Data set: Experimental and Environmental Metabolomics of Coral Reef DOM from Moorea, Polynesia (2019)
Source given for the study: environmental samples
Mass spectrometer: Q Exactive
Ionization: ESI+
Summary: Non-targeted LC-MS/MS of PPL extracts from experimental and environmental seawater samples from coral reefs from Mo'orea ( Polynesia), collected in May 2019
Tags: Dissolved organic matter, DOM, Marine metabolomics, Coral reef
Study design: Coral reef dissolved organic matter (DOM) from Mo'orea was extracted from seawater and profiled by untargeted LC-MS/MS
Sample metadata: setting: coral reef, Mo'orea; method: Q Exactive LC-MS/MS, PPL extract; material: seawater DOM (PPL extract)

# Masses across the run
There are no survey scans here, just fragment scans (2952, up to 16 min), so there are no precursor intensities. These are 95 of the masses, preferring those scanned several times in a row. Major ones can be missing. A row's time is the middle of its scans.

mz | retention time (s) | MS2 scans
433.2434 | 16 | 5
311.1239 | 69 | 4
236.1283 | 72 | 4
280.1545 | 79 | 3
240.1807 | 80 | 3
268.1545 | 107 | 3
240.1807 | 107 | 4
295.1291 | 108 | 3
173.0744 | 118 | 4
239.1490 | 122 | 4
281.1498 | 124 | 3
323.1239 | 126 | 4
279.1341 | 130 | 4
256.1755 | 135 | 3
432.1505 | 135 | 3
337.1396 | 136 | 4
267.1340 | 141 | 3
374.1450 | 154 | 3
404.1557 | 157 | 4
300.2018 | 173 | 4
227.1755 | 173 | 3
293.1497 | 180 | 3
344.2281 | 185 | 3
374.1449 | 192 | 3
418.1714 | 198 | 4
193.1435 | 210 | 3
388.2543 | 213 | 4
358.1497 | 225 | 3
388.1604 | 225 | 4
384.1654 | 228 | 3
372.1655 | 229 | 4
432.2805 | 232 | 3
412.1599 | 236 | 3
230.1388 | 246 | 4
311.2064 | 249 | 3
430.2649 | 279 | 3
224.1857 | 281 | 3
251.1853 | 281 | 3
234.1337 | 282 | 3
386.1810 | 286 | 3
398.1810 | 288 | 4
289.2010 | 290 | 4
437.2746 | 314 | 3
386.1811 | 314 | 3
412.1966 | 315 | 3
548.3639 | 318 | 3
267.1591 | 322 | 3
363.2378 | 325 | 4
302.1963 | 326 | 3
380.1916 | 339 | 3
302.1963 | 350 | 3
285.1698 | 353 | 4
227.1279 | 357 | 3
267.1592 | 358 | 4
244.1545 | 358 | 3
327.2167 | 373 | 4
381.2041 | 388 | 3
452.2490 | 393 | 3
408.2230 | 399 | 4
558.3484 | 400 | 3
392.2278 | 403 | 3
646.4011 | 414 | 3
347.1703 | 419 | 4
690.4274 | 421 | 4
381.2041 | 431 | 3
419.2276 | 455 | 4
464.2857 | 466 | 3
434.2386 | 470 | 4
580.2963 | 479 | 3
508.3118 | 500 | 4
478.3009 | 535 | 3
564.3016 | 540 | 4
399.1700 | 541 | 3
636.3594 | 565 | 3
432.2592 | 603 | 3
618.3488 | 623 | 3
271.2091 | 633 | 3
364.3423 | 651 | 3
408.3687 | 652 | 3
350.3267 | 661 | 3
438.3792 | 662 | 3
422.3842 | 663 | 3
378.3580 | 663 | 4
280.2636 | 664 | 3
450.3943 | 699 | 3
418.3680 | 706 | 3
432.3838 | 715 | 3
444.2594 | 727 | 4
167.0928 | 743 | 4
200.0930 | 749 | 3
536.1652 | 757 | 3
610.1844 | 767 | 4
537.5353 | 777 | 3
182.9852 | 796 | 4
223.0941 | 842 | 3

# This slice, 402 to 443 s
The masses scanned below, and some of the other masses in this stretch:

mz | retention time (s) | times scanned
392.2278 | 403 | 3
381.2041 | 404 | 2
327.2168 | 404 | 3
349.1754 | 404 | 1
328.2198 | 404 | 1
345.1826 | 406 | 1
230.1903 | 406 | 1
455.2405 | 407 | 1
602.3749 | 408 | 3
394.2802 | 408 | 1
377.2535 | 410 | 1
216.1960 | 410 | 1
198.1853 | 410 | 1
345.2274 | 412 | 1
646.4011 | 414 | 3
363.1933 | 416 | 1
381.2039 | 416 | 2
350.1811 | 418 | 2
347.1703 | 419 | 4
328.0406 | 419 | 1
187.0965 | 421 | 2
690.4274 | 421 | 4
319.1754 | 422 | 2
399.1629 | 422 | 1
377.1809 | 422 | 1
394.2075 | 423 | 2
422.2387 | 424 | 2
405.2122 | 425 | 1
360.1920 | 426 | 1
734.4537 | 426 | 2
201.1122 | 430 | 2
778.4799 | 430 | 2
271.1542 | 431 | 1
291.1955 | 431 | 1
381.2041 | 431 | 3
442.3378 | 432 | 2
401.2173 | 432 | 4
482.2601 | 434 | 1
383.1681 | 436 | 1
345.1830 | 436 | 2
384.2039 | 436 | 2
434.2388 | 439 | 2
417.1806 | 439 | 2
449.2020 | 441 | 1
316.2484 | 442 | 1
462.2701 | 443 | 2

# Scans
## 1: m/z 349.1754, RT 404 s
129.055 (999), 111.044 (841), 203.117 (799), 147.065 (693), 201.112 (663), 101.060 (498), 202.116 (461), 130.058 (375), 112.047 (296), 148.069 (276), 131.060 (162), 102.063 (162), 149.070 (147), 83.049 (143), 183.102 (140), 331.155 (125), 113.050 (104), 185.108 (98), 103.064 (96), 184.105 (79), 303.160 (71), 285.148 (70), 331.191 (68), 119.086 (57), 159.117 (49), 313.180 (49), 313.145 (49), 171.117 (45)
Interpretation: Neutral losses: C6H10O4 to 203.117. Small ions: 147.065 C6H11O4+, 119.086 C9H11+, 111.044 C6H7O2+, 101.060 C5H9O2+, 83.049 C5H7O+. Tentative formulas, best first: C18H25N2O5+, score 0.10.

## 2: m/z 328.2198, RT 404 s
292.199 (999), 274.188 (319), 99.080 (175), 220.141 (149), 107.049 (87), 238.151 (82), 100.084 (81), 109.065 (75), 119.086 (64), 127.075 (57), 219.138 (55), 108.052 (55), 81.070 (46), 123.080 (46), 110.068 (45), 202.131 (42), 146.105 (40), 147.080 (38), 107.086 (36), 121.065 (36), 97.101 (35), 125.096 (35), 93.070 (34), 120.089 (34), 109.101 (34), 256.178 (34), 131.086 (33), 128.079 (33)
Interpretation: Best ion formula, uncertain: C18H31O5+. What was isolated is the M+1 isotope of that ion.

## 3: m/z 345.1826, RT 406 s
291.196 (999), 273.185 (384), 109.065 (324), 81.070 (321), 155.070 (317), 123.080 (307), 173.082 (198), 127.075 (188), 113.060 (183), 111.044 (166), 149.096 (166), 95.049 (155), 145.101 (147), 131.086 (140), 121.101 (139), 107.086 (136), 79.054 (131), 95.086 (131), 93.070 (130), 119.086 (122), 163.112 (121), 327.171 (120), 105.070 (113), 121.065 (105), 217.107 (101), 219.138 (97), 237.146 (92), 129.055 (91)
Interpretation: Small ions: 163.112 C11H15O+, 155.070 C8H11O3+, 149.096 C10H13O+, 145.101 C11H13+, 131.086 C10H11+, 127.075 C7H11O2+, 123.080 C8H11O+, 121.101 C9H13+, 121.065 C8H9O+, 119.086 C9H11+, 113.060 C6H9O2+, 111.044 C6H7O2+, 109.065 C7H9O+, 107.086 C8H11+, 105.070 C8H9+, 95.086 C7H11+, 95.049 C6H7O+, 93.070 C7H9+, 81.070 C6H9+, 79.054 C6H7+.

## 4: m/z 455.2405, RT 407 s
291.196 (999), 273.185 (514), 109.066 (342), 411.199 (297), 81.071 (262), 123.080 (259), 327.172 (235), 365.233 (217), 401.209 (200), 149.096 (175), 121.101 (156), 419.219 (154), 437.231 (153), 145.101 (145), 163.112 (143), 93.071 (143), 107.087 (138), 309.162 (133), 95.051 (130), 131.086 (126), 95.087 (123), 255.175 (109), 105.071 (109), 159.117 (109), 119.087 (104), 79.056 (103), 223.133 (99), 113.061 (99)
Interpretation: Neutral losses: H2O to 437.231, 2 H2O to 419.219, 3 H2O to 401.209. Small ions: 163.112 C11H15O+, 159.117 C12H15+, 149.096 C10H13O+, 145.101 C11H13+, 131.086 C10H11+, 123.080 C8H11O+, 121.101 C9H13+.

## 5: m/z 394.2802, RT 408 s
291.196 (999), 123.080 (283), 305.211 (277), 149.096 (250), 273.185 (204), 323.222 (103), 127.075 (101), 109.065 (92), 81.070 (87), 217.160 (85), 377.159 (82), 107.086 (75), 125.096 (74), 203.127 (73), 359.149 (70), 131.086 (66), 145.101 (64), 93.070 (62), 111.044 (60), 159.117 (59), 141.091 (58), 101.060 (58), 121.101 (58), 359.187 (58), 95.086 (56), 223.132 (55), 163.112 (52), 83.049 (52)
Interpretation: Best ion formula, uncertain: C19H40NO7+. This ion alone may not settle the call.
Annotated peaks:
81.070 = C6H9+
83.049 = C5H7O+
93.070 = C7H9+
95.086 = C7H11+
101.060 = C5H9O2+
107.086 = C8H11+
109.065 = C7H9O+
111.044 = C6H7O2+
121.101 = C9H13+
123.080 = C8H11O+
125.096 = C8H13O+
127.075 = C7H11O2+
131.086 = C10H11+
141.091 = C8H13O2+
145.101 = C11H13+
149.096 = C10H13O+
159.117 = C12H15+
163.112 = C11H15O+
203.127 = C10H19O4+ loss of C9H21NO3
291.196 = C18H27O3+
305.211 = C19H29O3+
323.222 = C19H31O4+

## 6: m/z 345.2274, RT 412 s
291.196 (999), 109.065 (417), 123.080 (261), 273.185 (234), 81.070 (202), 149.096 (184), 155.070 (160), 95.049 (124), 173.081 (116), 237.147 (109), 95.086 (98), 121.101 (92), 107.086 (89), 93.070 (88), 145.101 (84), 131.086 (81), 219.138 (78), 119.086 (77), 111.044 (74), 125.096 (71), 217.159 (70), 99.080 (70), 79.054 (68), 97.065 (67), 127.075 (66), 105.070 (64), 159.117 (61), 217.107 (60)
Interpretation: Tentatively delta14-9-PhytoF, CCC(O)C=CC(O)C1CC(O)C(CCCCCCCC(=O)O)O1 or a related isomer (C18H32O6, [M+H]+).
Ranked candidates for C18H32O6 [M+H]+:
0.08 delta14-9-PhytoF, CCC(O)C=CC(O)C1CC(O)C(CCCCCCCC(=O)O)O1
0.05 FA 18:2+4O, CCC(O)C1CC(O)C(C=CC(O)CCCCCCCC(=O)O)O1
0.04 delta14-10-PhytoF, CCC(O)C=CC1OC(C(O)CCCCCCCC(=O)O)CC1O
0.83 not listed
Annotated peaks:
79.054 = C6H7+
81.070 = C6H9+
93.070 = C7H9+
95.049 = C6H7O+
95.086 = C7H11+
97.065 = C6H9O+
99.080 = C6H11O+
105.070 = C8H9+
107.086 = C8H11+
109.065 = C7H9O+
111.044 = C6H7O2+
119.086 = C9H11+
121.101 = C9H13+
123.080 = C8H11O+
125.096 = C8H13O+
127.075 = C7H11O2+
131.086 = C10H11+
145.101 = C11H13+
149.096 = C10H13O+
155.070 = C8H11O3+ loss of C10H22O3
159.117 = C12H15+
173.081 = C8H13O4+ loss of C10H20O2
217.107 = C10H17O5+ loss of C8H16O
217.159 = C15H21O+
273.185 = C18H25O2+
291.196 = C18H27O3+ loss of 3 H2O

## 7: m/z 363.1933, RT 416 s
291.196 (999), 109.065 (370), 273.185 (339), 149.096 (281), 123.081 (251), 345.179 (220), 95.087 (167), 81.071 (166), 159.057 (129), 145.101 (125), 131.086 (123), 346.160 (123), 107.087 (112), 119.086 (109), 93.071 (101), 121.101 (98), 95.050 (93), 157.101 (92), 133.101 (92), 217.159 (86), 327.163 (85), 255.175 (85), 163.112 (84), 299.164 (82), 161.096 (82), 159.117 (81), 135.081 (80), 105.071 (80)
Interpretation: Small ions: 163.112 C11H15O+, 159.117 C12H15+, 157.101 C12H13+, 149.096 C10H13O+, 145.101 C11H13+, 135.081 C9H11O+, 133.101 C10H13+, 131.086 C10H11+, 123.081 C8H11O+, 121.101 C9H13+, 119.086 C9H11+, 109.065 C7H9O+. Tentative formulas, best first: C19H32KO4+, score 0.11.

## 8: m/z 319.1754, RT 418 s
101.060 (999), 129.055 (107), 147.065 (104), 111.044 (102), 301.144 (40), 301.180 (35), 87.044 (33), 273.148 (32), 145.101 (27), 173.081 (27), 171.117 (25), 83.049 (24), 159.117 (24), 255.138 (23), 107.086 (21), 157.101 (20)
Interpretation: Ion C15H27O7+, likely [M+H]+ of C15H26O7; structure open.
Ranked candidates for C15H26O7 [M+H]+:
0.14 5-[6-(4-hydroxybutoxy)-6-oxohexanoyl]oxypentanoic acid, O=C(O)CCCCOC(=O)CCCCC(=O)OCCCCO
0.86 not listed
Annotated peaks:
101.060 = C5H9O2+
111.044 = C6H7O2+
147.065 = C6H11O4+ loss of C9H16O3

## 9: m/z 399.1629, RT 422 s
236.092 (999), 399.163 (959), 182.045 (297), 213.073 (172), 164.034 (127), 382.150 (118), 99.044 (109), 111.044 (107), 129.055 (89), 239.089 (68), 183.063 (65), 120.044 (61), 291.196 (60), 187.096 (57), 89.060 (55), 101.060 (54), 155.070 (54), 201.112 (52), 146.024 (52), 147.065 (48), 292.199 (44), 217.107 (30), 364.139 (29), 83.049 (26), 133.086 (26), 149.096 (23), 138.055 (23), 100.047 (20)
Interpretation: Ion C17H28NaO9+, likely [M+Na]+ of C17H28O9; structure open. Much of the strong signal is not assigned to this ion.

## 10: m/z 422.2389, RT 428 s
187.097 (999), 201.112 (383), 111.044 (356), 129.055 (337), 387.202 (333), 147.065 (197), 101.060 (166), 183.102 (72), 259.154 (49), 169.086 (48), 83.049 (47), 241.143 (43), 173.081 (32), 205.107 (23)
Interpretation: Ion C19H36NO9+, likely [M+NH4]+ of C19H32O9; structure open.
Annotated peaks:
83.049 = C5H7O+
101.060 = C5H9O2+
111.044 = C6H7O2+
147.065 = C6H11O4+
169.086 = C9H13O3+
183.102 = C10H15O3+
187.097 = C9H15O4+
201.112 = C10H17O4+
241.143 = C13H21O4+ loss of C6H15NO5
259.154 = C13H23O5+ loss of C6H13NO4
387.202 = C19H31O8+ loss of H2O + NH3

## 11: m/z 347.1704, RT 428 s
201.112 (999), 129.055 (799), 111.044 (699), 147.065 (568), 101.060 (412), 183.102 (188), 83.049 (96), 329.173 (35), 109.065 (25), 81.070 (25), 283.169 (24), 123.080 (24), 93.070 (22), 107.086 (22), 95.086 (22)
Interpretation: Ion C16H27O8+, likely [M+H]+ of C16H26O8; structure open.
Ranked candidates for C16H26O8 [M+H]+:
0.42 6-[4-(5-carboxypentanoyloxy)butoxy]-6-oxohexanoic acid, O=C(O)CCCCC(=O)OCCCCOC(=O)CCCCC(=O)O
0.15 6-[3-(5-carboxypentanoyloxy)butoxy]-6-oxohexanoic acid, CC(CCOC(=O)CCCCC(=O)O)OC(=O)CCCCC(=O)O
0.05 CC(COC(=O)CCCCC(=O)O)COC(=O)CCCCC(=O)O
0.38 not listed
Annotated peaks:
83.049 = C5H7O+
101.060 = C5H9O2+
111.044 = C6H7O2+
147.065 = C6H11O4+
183.102 = C10H15O3+ loss of C6H12O5
201.112 = C10H17O4+ loss of C6H10O4

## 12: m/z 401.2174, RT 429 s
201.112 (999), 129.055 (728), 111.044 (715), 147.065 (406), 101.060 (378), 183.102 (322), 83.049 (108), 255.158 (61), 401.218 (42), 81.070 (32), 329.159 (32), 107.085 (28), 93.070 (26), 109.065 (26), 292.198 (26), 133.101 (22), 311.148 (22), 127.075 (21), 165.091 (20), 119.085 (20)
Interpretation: Ion formula C20H33O8+; adduct and structure open. Class: Carboxylic acids and derivatives.
Annotated peaks:
83.049 = C5H7O+
101.060 = C5H9O2+
111.044 = C6H7O2+
147.065 = C6H11O4+
183.102 = C10H15O3+
201.112 = C10H17O4+
255.158 = C14H23O4+ loss of C6H10O4
401.218 = C20H33O8+ (precursor)

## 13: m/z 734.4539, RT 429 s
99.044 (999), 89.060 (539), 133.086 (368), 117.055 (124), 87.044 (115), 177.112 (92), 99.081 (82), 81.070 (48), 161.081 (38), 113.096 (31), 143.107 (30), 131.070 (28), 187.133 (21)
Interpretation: Ion C33H68NO16+, likely [M+NH4]+ of C33H64O16; structure open.
Annotated peaks:
81.070 = C6H9+
87.044 = C4H7O2+
89.060 = C4H9O2+
99.044 = C5H7O2+
99.081 = C6H11O+
117.055 = C5H9O3+
133.086 = C6H13O3+
177.112 = C8H17O4+

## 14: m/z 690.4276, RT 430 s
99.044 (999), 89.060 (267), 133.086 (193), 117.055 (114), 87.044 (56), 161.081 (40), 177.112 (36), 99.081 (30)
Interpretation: Ion C31H64NO15+, likely [M+NH4]+ of C31H60O15; structure open. Class: Organooxygen compounds.
Ranked candidates for C31H60O15 [M+NH4]+:
0.19 C#CCOCCOCCOCCOCCOCCOCCOCCOCCOCCOCCOCCOCCOCCOCCO
0.06 C=CC(=O)OCCOCCOCCOCCOCCOCCOCCOCCOCCOCCOCCOCCOCCOCC
0.75 not listed
Annotated peaks:
87.044 = C4H7O2+
89.060 = C4H9O2+
99.044 = C5H7O2+
117.055 = C5H9O3+
133.086 = C6H13O3+
161.081 = C7H13O4+

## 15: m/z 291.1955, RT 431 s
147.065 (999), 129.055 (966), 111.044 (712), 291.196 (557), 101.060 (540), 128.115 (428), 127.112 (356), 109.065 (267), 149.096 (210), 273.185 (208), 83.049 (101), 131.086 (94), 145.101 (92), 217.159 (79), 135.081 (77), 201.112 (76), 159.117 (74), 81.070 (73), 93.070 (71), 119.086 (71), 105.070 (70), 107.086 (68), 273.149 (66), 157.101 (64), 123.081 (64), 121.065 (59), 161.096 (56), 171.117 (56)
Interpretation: Ion formula C18H27O3+; adduct and structure open.
Annotated peaks:
81.070 = C6H9+
83.049 = C5H7O+
93.070 = C7H9+ loss of C11H18O3
101.060 = C5H9O2+ loss of C13H18O
105.070 = C8H9+ loss of C10H18O3
107.086 = C8H11+ loss of C10H16O3
109.065 = C7H9O+ loss of C11H18O2
111.044 = C6H7O2+ loss of C12H20O
119.086 = C9H11+ loss of C9H16O3
121.065 = C8H9O+ loss of C10H18O2
123.081 = C8H11O+ loss of C10H16O2
127.112 = C8H15O+ loss of C10H12O2
131.086 = C10H11+ loss of C8H16O3
135.081 = C9H11O+ loss of C9H16O2
145.101 = C11H13+ loss of C7H14O3
149.096 = C10H13O+ loss of C8H14O2
157.101 = C12H13+ loss of C6H14O3
159.117 = C12H15+ loss of C6H12O3
161.096 = C11H13O+ loss of C7H14O2
171.117 = C13H15+ loss of C5H12O3
217.159 = C15H21O+ loss of C3H6O2
273.185 = C18H25O2+ loss of H2O
291.196 = C18H27O3+ (precursor)

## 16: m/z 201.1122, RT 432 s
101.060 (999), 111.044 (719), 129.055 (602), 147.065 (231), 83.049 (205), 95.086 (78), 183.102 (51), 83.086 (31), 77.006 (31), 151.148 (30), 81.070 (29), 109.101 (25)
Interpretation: Ion formula C10H17O4+; adduct and structure open. Possibly formed in the source.
Annotated peaks:
83.049 = C5H7O+ loss of C5H10O3
95.086 = C7H11+ loss of C3H6O4
101.060 = C5H9O2+ loss of C5H8O2
111.044 = C6H7O2+ loss of C4H10O2
147.065 = C6H11O4+ loss of C4H6
183.102 = C10H15O3+ loss of H2O

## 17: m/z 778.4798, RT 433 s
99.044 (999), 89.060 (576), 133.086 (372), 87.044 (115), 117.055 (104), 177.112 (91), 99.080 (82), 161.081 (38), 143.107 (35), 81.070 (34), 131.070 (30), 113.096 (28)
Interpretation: Ion C35H72NO17+, likely [M+NH4]+ of C35H68O17; structure open.
Ranked candidates for C35H68O17 [M+NH4]+:
0.16 C#CCOCCOCCOCCOCCOCCOCCOCCOCCOCCOCCOCCOCCOCCOCCOCCOCCO
0.84 not listed
Annotated peaks:
87.044 = C4H7O2+
89.060 = C4H9O2+
99.044 = C5H7O2+
99.080 = C6H11O+
117.055 = C5H9O3+
133.086 = C6H13O3+
177.112 = C8H17O4+

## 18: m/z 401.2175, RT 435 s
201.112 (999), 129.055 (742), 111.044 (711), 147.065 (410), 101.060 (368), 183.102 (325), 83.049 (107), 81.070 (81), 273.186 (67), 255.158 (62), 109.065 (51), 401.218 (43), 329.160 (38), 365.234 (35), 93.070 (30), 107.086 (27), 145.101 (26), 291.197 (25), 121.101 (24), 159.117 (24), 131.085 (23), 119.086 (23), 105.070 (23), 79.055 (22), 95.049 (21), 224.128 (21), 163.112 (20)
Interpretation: Ion formula C20H33O8+; adduct and structure open. Class: Carboxylic acids and derivatives.
Annotated peaks:
81.070 = C6H9+
83.049 = C5H7O+
101.060 = C5H9O2+
109.065 = C7H9O+
111.044 = C6H7O2+
147.065 = C6H11O4+
183.102 = C10H15O3+
201.112 = C10H17O4+
273.186 = C18H25O2+
401.218 = C20H33O8+ (precursor)

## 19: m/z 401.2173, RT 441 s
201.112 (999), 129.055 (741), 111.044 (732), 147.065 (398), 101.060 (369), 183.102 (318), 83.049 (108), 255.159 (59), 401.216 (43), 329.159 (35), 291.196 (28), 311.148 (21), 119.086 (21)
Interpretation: Ion formula C20H33O8+; adduct and structure open. Class: Carboxylic acids and derivatives.
Annotated peaks:
83.049 = C5H7O+
101.060 = C5H9O2+
111.044 = C6H7O2+
147.065 = C6H11O4+
183.102 = C10H15O3+
201.112 = C10H17O4+
255.159 = C14H23O4+ loss of C6H10O4
401.216 = C20H33O8+ (precursor)

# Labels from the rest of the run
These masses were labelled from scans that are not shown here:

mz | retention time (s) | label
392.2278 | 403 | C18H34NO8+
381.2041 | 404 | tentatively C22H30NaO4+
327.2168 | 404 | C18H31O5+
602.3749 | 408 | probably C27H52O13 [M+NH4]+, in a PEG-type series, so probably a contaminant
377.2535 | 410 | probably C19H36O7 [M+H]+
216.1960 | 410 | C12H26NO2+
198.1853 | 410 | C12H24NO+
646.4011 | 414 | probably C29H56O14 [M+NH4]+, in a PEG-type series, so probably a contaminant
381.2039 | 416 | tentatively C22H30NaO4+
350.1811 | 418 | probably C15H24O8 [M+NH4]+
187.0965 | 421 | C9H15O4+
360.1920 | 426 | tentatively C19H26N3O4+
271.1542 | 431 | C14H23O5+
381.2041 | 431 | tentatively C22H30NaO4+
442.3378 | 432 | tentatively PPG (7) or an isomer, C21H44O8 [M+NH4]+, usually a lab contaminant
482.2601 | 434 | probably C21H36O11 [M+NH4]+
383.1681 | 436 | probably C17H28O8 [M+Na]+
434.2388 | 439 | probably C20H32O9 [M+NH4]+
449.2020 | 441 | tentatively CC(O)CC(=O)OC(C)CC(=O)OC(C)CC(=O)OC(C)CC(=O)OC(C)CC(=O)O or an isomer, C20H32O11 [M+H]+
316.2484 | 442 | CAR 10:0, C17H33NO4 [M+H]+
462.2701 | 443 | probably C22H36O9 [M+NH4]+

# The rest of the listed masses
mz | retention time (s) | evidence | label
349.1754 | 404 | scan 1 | no label
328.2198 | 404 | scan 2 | perhaps an isotope peak of C18H31O5+
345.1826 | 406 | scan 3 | no label
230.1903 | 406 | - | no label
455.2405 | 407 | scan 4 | no label
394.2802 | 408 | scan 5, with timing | probably [M+NH4]+ of the molecule that gives 377.2535 (C19H36O7)
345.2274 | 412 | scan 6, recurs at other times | tentatively delta14-9-PhytoF or an isomer, C18H32O6 [M+H]+ (perhaps background, or a peak's tail)
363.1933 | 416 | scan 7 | no label
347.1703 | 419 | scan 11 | probably C16H26O8 [M+H]+
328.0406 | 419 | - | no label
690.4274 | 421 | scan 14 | probably C31H60O15 [M+NH4]+, in a PEG-type series, so probably a contaminant
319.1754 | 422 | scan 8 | probably C15H26O7 [M+H]+
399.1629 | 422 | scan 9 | probably C17H28O9 [M+Na]+ (the spectrum may be mixed)
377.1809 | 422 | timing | probably [M+H]+ of the molecule that gives 399.1629 (C17H28O9)
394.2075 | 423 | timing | probably [M+NH4]+ of the molecule that gives 399.1629 (C17H28O9)
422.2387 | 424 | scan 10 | probably C19H32O9 [M+NH4]+
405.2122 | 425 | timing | probably [M+H]+ of the molecule that gives 422.2387 (C19H32O9)
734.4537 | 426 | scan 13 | probably C33H64O16 [M+NH4]+, in a PEG-type series, so probably a contaminant
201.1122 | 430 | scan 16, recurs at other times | C10H17O4+ (perhaps background, or a peak's tail)
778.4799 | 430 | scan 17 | probably C35H68O17 [M+NH4]+, in a PEG-type series, so probably a contaminant
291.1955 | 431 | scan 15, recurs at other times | C18H27O3+ (perhaps background, or a peak's tail)
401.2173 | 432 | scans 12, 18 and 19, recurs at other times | C20H33O8+ (perhaps background, or a peak's tail)
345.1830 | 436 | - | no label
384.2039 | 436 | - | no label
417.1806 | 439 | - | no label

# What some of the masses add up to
- At 410 s, 2 masses probably come from one molecule, C19H36O7: 377.2535 [M+H]+ and 394.2802 [M+NH4]+.
- At 422 s, 3 masses probably come from one molecule, C17H28O9: 399.1629 [M+Na]+, 377.1809 [M+H]+ and 394.2075 [M+NH4]+.
- At 424 s, 2 masses probably come from one molecule, C19H32O9: 422.2387 [M+NH4]+ and 405.2122 [M+H]+.